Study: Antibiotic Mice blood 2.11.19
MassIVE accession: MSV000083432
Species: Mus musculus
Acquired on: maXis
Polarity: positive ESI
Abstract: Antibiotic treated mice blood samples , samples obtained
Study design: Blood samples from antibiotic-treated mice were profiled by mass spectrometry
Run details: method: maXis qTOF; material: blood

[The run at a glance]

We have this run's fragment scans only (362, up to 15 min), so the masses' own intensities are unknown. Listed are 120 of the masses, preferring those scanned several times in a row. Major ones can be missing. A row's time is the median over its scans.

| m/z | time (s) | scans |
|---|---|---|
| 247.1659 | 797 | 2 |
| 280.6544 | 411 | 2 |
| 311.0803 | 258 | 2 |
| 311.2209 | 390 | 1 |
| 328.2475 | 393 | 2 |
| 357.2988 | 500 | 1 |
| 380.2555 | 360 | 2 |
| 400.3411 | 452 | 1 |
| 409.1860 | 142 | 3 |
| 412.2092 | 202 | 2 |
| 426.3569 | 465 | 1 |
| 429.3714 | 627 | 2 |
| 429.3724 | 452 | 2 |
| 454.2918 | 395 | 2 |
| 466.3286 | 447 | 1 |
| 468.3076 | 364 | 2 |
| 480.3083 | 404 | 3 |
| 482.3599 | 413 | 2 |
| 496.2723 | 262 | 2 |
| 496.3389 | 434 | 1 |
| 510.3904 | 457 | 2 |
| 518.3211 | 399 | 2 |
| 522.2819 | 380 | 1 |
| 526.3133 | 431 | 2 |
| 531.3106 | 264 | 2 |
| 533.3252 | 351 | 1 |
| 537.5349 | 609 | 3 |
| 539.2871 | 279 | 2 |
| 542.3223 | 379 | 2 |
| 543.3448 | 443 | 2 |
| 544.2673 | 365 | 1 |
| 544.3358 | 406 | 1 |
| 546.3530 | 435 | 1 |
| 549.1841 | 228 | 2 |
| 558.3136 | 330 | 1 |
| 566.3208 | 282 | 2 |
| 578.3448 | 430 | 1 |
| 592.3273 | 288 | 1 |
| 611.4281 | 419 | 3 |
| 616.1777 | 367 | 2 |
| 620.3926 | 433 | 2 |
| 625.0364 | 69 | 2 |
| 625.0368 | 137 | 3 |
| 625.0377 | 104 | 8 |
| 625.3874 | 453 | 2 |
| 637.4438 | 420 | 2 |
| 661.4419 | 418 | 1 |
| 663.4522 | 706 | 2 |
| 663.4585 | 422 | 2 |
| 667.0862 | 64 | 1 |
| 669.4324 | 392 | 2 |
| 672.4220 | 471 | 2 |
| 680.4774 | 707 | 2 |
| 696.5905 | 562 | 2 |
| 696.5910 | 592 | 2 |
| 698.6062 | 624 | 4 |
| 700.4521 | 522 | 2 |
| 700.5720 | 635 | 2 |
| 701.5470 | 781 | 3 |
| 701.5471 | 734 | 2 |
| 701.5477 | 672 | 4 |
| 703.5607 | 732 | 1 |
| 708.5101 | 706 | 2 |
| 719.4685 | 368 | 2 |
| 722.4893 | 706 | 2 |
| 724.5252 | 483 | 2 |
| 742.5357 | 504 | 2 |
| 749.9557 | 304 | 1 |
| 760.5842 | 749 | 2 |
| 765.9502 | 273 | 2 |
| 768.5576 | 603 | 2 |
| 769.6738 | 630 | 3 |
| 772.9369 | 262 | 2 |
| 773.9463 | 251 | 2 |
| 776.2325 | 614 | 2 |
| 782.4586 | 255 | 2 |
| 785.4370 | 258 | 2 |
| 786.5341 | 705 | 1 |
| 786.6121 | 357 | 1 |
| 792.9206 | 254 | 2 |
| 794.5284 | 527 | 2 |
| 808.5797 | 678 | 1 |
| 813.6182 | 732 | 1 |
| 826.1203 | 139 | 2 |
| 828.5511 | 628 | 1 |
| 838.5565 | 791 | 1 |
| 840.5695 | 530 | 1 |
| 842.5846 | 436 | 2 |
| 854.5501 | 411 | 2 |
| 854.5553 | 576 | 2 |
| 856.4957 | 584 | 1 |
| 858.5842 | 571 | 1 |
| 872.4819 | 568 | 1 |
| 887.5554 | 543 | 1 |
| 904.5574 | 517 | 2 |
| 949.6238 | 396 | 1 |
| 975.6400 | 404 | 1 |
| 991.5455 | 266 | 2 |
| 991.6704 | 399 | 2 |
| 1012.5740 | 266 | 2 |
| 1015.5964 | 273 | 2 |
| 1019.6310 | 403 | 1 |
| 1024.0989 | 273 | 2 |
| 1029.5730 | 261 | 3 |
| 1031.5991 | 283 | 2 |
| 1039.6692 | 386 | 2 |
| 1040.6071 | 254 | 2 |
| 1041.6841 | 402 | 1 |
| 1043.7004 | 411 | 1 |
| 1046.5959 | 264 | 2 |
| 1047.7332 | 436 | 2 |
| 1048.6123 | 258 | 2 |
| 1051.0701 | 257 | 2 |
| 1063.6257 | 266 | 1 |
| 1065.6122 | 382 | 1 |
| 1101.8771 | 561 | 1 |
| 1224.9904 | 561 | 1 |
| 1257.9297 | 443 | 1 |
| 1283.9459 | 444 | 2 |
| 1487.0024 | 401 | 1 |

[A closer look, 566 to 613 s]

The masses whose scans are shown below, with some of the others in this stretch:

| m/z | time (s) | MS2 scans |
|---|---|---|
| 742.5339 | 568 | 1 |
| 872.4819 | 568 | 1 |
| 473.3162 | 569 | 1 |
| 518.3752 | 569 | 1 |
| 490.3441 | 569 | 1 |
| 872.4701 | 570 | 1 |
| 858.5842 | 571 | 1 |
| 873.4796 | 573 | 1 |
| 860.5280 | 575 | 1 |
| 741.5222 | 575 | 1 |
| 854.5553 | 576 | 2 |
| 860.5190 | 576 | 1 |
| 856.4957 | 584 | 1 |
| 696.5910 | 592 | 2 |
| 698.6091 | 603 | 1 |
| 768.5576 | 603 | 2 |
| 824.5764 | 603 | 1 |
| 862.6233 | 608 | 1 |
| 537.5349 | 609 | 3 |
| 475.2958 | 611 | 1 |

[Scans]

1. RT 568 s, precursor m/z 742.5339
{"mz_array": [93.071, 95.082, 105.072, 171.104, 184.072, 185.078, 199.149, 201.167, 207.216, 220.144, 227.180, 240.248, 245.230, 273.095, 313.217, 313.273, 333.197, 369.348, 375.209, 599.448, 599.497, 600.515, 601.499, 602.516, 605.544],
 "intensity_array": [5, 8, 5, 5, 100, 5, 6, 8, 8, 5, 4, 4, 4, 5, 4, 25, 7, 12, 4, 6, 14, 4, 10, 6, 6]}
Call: Best ion formula, uncertain: C41H77NO8P+. Likely class: Glycerophospholipids.
Peak assignments: 93.071 C7H9+; 199.149 C15H19+; 227.180 C17H23+; 313.217 C21H29O2+; 313.273 C19H37O3+; 602.516 C38H68NO4+

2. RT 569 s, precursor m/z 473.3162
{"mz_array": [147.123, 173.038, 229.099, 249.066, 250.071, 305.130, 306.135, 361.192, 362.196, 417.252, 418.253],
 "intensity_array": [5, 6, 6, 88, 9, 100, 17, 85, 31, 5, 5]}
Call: C29H46O3P+; most likely C29H45O3P as [M+H]+. No structure assigned. Likely class: Benzene and substituted derivatives.
Ranked candidates for C29H45O3P [M+H]+: CC(C)(C)c1ccc(OP(C)(=O)Oc2ccc(C(C)(C)C)cc2C(C)(C)C)c(C(C)(C)C)c1, p=0.25; bis(2,4-ditert-butylphenyl) methyl phosphite, COP(Oc1ccc(C(C)(C)C)cc1C(C)(C)C)Oc1ccc(C(C)(C)C)cc1C(C)(C)C, p=0.14; Cc1cc(C(C)(C)C)c(OP(O)Oc2ccc(C(C)(C)C)cc2C(C)(C)C)c(C(C)(C)C)c1, p=0.11; none of these, p=0.50
Peak assignments: 249.066 C13H14O3P+; 305.130 C17H22O3P+; 361.192 C21H30O3P+; 417.252 C25H38O3P+ (loss of C4H8)

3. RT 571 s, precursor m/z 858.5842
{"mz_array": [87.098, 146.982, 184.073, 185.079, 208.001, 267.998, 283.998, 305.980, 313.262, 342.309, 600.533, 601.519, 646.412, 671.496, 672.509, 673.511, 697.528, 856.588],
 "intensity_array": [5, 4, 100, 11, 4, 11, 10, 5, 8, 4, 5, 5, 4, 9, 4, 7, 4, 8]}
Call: Tentatively CCCCCC=CCC(O)C(O)CCCCCCCC(=O)OCC(COP(=O)([O-])OCC[N+](C)(C)C)OC(=O)CCCCCCCCCCc1oc(CCC)c(C)c1C or a related isomer (C46H84NO11P, [M+H]+).
Peak assignments: 185.079 C9H13O4+; 208.001 C5H7NO6P+; 600.533 C39H70NO3+; 601.519 C39H69O4+

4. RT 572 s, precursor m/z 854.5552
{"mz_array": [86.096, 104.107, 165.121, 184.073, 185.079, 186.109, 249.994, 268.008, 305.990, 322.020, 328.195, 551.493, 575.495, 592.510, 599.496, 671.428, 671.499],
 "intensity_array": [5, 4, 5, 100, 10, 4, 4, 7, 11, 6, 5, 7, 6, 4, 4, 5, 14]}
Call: Best ion formula, uncertain: C46H81NO11P+.
Peak assignments: 86.096 C5H12N+; 104.107 C5H14NO+; 249.994 C3H9NO10P+; 268.008 C10H6NO8+; 328.195 C13H30NO8+; 671.428 C36H64O9P+

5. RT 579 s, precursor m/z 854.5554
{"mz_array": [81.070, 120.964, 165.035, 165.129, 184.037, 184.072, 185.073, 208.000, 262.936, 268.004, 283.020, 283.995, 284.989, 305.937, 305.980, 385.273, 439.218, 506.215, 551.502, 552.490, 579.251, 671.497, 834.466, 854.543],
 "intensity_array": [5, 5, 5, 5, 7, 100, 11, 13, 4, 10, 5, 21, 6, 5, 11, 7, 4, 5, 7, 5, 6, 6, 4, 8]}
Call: C46H81NO11P+; most likely C46H80NO11P as [M+H]+. No structure assigned.
Ranked candidates for C46H80NO11P [M+H]+: PC(18:4(6Z,9Z,12Z,15Z)/PGF1alpha), CCC=CCC=CCC=CCC=CCCCCC(=O)OCC(COP(=O)([O-])OCC[N+](C)(C)C)OC(=O)CCCCCCC1C(O)CC(O)C1C=CC(O)CCCCC, p=0.13; CCC=CCC(O)C=CC1C2CC(OO2)C1CC=CCCCC(=O)OC(COC(=O)CCCCCCCC=CCCCCCCCC)COP(=O)([O-])OCC[N+](C)(C)C, p=0.06; none of these, p=0.81
Peak assignments: 81.070 C6H9+; 184.037 C4H11NO5P+; 208.000 C5H7NO6P+; 268.004 C3H11NO11P+; 283.020 C8H12O9P+; 283.995 C10H7NO7P+; 506.215 C22H37NO10P+; 551.502 C35H67O4+; 854.543 C46H81NO11P+ precursor

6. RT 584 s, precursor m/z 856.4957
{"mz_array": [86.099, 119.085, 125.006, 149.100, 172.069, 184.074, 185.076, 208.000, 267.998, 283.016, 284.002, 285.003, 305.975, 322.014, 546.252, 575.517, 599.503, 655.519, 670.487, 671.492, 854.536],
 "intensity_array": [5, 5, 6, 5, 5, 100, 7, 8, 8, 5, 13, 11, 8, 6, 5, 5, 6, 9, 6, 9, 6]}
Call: Best ion formula, uncertain: C44H75NO13P+.
Ranked candidates for C44H74NO13P [M+H]+: CCC=CCC(O)C=CC1C2CC(OO2)C1CC=CCCCC(=O)OC(COC(=O)CCCCCCCC=CCCCCCCCC)COP(=O)(O)OCC(N)C(=O)O, p=0.07; none of these, p=0.93
Peak assignments: 119.085 C9H11+; 208.000 C5H7NO6P+; 283.016 C15H8O4P+; 599.503 C39H67O4+; 670.487 C37H68NO9+

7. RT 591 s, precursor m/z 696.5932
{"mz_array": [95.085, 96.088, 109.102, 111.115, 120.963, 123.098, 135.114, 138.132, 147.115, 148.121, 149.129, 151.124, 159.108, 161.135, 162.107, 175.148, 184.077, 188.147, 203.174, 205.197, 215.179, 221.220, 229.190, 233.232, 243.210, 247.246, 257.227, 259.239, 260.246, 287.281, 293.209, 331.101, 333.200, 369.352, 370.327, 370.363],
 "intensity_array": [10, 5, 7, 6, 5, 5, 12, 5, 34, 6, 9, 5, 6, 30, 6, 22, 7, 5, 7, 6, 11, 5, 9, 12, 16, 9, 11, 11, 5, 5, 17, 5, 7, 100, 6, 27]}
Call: C45H78NO4+; most likely C45H74O4 as [M+NH4]+. No structure assigned. Likely class: Steroids and steroid derivatives.
Peak assignments: 95.085 C7H11+; 109.102 C8H13+; 147.115 C11H15+; 175.148 C13H19+; 215.179 C16H23+; 243.210 C18H27+; 257.227 C19H29+; 293.209 C18H29O3+; 369.352 C27H45+

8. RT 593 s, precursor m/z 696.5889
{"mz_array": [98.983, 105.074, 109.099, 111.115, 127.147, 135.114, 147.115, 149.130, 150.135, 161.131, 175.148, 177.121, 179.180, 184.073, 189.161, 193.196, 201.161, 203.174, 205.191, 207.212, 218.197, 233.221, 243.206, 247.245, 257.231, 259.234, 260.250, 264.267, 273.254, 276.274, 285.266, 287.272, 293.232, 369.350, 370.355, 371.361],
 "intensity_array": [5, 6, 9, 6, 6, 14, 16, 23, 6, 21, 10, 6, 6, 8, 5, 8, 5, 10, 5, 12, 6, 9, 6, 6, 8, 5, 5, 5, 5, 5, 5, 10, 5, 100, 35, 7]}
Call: Likely the lipid CE 18:3;O2 (C45H74O4, [M+NH4]+).
Peak assignments: 111.115 C8H15+; 127.147 C9H19+; 161.131 C12H17+; 175.148 C13H19+; 179.180 C13H23+; 193.196 C14H25+; 207.212 C15H27+; 264.267 C18H34N+; 287.272 C21H35+; 369.350 C27H45+

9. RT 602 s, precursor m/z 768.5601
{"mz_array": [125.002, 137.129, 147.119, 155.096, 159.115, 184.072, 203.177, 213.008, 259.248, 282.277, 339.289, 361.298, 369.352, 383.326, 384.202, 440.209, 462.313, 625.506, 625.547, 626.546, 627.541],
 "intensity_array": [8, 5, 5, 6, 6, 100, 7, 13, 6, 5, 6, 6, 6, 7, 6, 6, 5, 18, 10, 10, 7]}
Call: Best ion formula, uncertain: C43H79NO8P+. Likely class: Glycerophospholipids. A better scan would help confirm this.
Peak assignments: 159.115 C12H15+; 282.277 C18H36NO+; 339.289 C21H39O3+; 369.352 C27H45+; 462.313 C27H45NO3P+

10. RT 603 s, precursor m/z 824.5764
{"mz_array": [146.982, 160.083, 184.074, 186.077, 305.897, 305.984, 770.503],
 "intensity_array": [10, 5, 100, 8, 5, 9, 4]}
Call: Likely the lipid PC 38:5;O (C46H82NO9P, [M+H]+).

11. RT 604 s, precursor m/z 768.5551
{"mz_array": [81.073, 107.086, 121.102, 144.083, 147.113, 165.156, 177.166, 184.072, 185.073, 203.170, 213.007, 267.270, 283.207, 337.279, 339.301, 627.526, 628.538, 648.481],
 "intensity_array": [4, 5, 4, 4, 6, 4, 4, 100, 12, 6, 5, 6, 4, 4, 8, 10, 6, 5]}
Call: Likely the lipid PE 38:4 (C43H78NO8P, [M+H]+).
Peak assignments: 107.086 C8H11+; 121.102 C9H13+; 267.270 C18H35O+; 283.207 C20H27O+; 628.538 C37H75NO4P+

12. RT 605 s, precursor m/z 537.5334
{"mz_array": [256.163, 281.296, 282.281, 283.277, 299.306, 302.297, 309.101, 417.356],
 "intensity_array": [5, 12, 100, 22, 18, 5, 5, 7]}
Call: Tentatively N-[2-(hexadecanoylamino)ethyl]hexadecanamide, CCCCCCCCCCCCCCCC(=O)NCCNC(=O)CCCCCCCCCCCCCCC or a related isomer (C34H68N2O2, [M+H]+).
Peak assignments: 281.296 C18H37N2+; 282.281 C18H36NO+; 299.306 C18H39N2O+

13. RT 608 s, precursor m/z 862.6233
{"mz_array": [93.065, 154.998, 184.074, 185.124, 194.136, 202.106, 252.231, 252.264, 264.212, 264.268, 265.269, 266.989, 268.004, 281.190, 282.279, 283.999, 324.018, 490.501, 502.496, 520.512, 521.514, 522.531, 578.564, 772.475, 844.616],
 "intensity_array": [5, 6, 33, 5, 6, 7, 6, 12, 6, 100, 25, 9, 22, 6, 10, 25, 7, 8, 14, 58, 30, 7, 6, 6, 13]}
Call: [M+H]+ of C46H87NO13. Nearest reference: Hex2Cer 18:1;O2/16:0; the fit is partial. Double-bond positions are not determined. Class: dihexosylceramide.
Peak assignments: 264.268 C18H34N+; 282.279 C18H36NO+; 490.501 C33H64NO+; 502.496 C34H64NO+; 844.616 C46H86NO12+ (loss of H2O)

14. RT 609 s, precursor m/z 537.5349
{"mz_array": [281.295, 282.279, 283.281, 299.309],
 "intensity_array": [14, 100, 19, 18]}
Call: Tentatively N-[2-(hexadecanoylamino)ethyl]hexadecanamide, CCCCCCCCCCCCCCCC(=O)NCCNC(=O)CCCCCCCCCCCCCCC or a related isomer (C34H68N2O2, [M+H]+). Likely class: Fatty Acyls.
Peak assignments: 281.295 C18H37N2+; 282.279 C18H36NO+

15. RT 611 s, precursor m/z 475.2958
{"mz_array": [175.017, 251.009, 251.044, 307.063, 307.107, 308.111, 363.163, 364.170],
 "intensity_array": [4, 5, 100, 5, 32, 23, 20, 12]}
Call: Ion formula C28H44O4P+; adduct and structure open. A better scan would help confirm this. Much of the strong signal is not assigned to this ion.

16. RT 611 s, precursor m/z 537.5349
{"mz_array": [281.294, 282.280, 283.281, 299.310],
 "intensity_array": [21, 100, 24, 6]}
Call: Tentatively N-[2-(hexadecanoylamino)ethyl]hexadecanamide, CCCCCCCCCCCCCCCC(=O)NCCNC(=O)CCCCCCCCCCCCCCC or a related isomer (C34H68N2O2, [M+H]+). Likely class: Fatty Acyls. A better scan would help confirm this.
Peak assignments: 281.294 C18H37N2+; 282.280 C18H36NO+

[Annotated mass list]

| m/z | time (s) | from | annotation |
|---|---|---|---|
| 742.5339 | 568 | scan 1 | tentatively C41H77NO8P+ |
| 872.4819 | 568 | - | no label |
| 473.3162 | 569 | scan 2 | probably C29H45O3P [M+H]+ |
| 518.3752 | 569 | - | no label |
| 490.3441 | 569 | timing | probably [M+NH4]+ of the molecule that gives 473.3162 (C29H45O3P) |
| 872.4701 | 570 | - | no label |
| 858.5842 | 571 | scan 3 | tentatively CCCCCC=CCC(O)C(O)CCCCCCCC(=O)OCC(COP(=O)([O-])OCC[N+](C)(C)C)OC(=O)CCCCCCCCCCc1oc(CCC)c(C)c1C or an isomer, C46H84NO11P [M+H]+ |
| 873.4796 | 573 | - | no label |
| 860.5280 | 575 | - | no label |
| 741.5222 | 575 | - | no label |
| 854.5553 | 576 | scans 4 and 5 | probably C46H80NO11P [M+H]+ |
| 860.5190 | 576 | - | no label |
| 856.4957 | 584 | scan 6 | tentatively C44H75NO13P+ |
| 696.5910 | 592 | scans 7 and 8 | likely CE 18:3;O2, C45H74O4 [M+NH4]+ |
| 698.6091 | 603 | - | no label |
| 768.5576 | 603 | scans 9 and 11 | likely PE 38:4, C43H78NO8P [M+H]+ |
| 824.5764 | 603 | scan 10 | likely PC 38:5;O, C46H82NO9P [M+H]+ |
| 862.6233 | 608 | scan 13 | tentatively Hex2Cer 18:1;O2/16:0 or an isomer, C46H87NO13 [M+H]+ |
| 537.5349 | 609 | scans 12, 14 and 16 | tentatively N-[2-(hexadecanoylamino)ethyl]hexadecanamide or an isomer, C34H68N2O2 [M+H]+, usually a lab contaminant |
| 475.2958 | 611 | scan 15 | probably C28H44O4P+ (the spectrum may be mixed) |

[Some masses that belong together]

- At 569 s, 2 masses probably come from one molecule, C29H45O3P: 473.3162 [M+H]+ and 490.3441 [M+NH4]+.